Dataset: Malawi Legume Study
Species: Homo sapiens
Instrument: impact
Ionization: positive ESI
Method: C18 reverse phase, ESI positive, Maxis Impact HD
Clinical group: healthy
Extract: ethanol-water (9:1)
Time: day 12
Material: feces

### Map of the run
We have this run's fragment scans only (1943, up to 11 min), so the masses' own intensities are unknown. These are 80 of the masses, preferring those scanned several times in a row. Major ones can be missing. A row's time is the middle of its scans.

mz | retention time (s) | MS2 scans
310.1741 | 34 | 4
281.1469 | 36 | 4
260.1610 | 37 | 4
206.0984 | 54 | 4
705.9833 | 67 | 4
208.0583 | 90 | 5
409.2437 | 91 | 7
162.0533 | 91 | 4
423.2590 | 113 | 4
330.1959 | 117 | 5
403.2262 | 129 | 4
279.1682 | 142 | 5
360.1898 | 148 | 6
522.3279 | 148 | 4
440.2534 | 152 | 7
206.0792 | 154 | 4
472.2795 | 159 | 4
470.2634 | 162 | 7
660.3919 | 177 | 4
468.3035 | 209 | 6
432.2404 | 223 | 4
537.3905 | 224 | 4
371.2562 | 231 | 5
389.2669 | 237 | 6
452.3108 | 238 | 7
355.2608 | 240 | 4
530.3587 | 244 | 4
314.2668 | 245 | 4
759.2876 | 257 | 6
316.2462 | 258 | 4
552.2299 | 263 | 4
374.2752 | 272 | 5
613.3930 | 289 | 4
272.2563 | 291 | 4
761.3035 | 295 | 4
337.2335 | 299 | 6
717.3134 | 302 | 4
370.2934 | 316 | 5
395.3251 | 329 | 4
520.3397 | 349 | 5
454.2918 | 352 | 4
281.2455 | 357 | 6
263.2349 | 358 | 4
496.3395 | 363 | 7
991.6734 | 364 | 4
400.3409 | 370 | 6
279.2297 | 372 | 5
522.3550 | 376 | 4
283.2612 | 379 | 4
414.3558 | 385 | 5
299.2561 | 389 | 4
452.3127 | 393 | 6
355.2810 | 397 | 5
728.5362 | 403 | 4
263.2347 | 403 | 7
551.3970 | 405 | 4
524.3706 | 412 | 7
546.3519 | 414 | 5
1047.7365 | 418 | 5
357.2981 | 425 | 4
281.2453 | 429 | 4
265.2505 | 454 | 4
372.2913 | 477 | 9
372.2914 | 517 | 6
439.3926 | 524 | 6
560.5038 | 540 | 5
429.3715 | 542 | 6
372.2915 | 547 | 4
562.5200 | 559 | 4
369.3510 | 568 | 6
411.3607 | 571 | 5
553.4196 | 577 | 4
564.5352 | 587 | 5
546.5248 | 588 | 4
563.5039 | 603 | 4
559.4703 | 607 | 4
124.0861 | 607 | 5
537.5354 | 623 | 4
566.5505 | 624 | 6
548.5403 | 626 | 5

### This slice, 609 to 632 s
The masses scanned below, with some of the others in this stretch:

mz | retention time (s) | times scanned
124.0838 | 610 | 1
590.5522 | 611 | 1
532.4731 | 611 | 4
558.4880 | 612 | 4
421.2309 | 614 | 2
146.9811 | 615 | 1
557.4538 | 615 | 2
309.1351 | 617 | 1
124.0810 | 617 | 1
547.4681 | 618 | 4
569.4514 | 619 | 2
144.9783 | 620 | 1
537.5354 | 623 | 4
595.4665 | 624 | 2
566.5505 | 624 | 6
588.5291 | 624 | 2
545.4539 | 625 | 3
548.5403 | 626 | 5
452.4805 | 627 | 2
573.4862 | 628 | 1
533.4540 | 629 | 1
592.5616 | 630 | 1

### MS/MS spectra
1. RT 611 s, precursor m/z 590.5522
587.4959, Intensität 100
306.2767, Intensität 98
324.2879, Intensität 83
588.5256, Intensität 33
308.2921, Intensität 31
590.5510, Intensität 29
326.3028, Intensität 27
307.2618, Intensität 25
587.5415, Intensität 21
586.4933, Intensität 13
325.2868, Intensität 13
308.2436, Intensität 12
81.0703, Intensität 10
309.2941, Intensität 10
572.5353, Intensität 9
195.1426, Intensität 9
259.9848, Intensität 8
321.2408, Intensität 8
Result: Best ion formula, uncertain: C36H73NNaO3+. This ion alone may not settle the call. Confidence 0.78.
Fragment ions:
81.0703 C6H9+
326.3028 C20H40NO2+
572.5353 C36H71NNaO2+
590.5510 C36H73NNaO3+ (precursor)

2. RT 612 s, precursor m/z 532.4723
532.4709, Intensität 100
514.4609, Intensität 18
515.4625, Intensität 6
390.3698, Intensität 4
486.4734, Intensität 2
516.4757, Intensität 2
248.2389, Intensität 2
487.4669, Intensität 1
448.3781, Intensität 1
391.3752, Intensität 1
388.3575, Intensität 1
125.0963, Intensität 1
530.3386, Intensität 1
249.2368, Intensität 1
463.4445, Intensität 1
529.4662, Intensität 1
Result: Best ion formula, uncertain: C34H62NO3+. Confidence 0.73.
Fragment ions:
125.0963 C8H13O+
248.2389 C17H30N+
388.3575 C26H46NO+
390.3698 C26H48NO+
448.3781 C28H50NO3+
463.4445 C31H59O2+
514.4609 C34H60NO2+
532.4709 C34H62NO3+ (precursor)

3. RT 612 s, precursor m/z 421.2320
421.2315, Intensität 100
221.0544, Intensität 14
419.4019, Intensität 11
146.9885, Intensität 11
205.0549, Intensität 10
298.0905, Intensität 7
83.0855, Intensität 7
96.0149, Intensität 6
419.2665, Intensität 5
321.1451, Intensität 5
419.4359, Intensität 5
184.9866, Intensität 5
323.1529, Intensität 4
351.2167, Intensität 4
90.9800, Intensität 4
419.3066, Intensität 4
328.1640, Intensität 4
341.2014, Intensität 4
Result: [M+Na]+ of C18H39O7P; a weak lead is Tri(butoxyethyl)phosphate, CCCCOCCOP(=O)(OCCOCCCC)OCCOCCCC or something close to it.

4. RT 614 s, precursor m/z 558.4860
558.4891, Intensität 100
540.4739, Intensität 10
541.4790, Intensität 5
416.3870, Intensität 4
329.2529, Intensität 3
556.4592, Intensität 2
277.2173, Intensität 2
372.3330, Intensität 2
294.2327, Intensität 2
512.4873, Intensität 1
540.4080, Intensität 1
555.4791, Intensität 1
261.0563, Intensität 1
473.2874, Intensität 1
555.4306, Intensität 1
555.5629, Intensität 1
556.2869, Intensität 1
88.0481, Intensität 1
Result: Best ion formula, uncertain: C36H64NO3+. Confidence 0.61.
Ranked candidates for C36H63NO3 [M+H]+:
CCCCN(C)C(=O)CCCCCCCCCCCC1CC2CC(=O)CCC2(C)C2CCC3(C)C(O)CCC3C12 (0.15)
CCCCCNC(=O)CCCCCCCCCCCC1CC2CC(=O)CCC2(C)C2CCC3(C)C(O)CCC3C12 (0.05)
CCCCCCCCCCCN(CC1(O)CCC2(C)C(CCC3C4CCC(=O)C4(C)CCC32)C1)C(=O)C(C)(C)C (0.04)
other (0.76)
Fragment ions:
277.2173 C18H29O2+
416.3870 C28H50NO+
540.4739 C36H62NO2+
558.4891 C36H64NO3+ (precursor)

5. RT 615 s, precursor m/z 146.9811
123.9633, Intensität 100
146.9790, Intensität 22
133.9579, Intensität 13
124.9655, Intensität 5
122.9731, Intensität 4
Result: Likely inorganic or metal-containing ion. Confidence 0.80.

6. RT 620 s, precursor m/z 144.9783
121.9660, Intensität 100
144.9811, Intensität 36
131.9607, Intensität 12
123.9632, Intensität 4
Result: Likely inorganic or metal-containing ion. A better scan would help confirm this. Confidence 0.71.

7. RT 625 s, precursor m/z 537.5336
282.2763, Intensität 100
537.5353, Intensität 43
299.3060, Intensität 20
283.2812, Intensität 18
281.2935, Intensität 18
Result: [M+H]+ of C34H68N2O2; a weak lead is N-[2-(hexadecanoylamino)ethyl]hexadecanamide, CCCCCCCCCCCCCCCC(=O)NCCNC(=O)CCCCCCCCCCCCCCC or something close to it. Confidence 0.66. Likely class: Fatty Acyls.
Fragment ions:
281.2935 C18H37N2+
282.2763 C18H36NO+
299.3060 C18H39N2O+
537.5353 C34H69N2O2+ (precursor)

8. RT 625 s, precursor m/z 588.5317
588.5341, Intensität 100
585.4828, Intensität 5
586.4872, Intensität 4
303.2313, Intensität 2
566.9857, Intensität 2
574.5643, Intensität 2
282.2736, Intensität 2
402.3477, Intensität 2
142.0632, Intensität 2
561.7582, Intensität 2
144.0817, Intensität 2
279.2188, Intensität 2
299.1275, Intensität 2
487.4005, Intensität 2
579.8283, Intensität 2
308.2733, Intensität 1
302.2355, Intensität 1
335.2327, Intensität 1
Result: Best ion formula, uncertain: C38H70NO3+. A better scan would help confirm this.

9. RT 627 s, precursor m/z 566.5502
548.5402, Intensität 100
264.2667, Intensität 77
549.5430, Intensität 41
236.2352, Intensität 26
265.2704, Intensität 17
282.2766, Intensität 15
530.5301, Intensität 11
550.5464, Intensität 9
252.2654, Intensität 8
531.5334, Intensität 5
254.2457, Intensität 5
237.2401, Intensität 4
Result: Lipid: Cer 36:1;O2 (C36H71NO3, [M+H]+). Only the total of carbons and double bonds is known.
Fragment ions:
236.2352 C16H30N+
252.2654 C17H34N+
254.2457 C16H32NO+
264.2667 C18H34N+
282.2766 C18H36NO+
530.5301 C36H68NO+
548.5402 C36H70NO2+

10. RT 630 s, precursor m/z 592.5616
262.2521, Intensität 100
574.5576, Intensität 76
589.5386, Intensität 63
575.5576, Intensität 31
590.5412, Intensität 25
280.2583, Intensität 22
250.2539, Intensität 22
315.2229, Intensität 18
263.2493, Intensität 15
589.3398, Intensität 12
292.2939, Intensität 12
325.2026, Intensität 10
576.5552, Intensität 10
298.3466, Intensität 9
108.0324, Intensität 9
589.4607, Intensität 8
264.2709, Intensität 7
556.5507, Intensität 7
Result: A weak lead: Cer 38:2;O2, C38H73NO3, [M+H]+. Confidence 0.58.
Fragment ions:
250.2539 C17H32N+
262.2521 C18H32N+
264.2709 C18H34N+
298.3466 C20H44N+
574.5576 C38H72NO2+

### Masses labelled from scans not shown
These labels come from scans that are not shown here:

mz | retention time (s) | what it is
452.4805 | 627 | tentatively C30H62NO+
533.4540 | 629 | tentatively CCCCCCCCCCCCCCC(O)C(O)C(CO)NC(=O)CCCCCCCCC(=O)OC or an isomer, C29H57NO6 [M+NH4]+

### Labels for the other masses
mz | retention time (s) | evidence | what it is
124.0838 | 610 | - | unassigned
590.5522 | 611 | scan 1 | tentatively C36H73NNaO3+
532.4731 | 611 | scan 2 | tentatively C34H62NO3+
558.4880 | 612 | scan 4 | tentatively C36H64NO3+
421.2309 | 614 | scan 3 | tentatively Tri(butoxyethyl)phosphate or an isomer, C18H39O7P [M+Na]+, usually a lab contaminant
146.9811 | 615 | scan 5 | probably an inorganic or metal-containing ion
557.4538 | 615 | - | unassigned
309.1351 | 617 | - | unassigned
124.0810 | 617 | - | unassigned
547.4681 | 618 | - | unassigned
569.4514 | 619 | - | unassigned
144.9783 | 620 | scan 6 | probably an inorganic or metal-containing ion
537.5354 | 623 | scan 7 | tentatively N-[2-(hexadecanoylamino)ethyl]hexadecanamide or an isomer, C34H68N2O2 [M+H]+, usually a lab contaminant
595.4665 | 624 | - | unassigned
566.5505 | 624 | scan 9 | Cer 36:1;O2, C36H71NO3 [M+H]+
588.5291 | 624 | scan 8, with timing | tentatively C38H70NO3+, though it may just be [M+Na]+ of the molecule that gives 566.5505 (Cer 36:1;O2)
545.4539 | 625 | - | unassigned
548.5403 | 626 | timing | probably [M+H-H2O]+ of the molecule that gives 566.5505 (Cer 36:1;O2)
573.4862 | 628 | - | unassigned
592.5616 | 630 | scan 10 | tentatively Cer 38:2;O2, C38H73NO3 [M+H]+

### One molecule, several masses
- At 624 s, 2 masses probably come from one molecule, Cer 36:1;O2 (C36H71NO3): 566.5505 [M+H]+ and 548.5403 [M+H-H2O]+.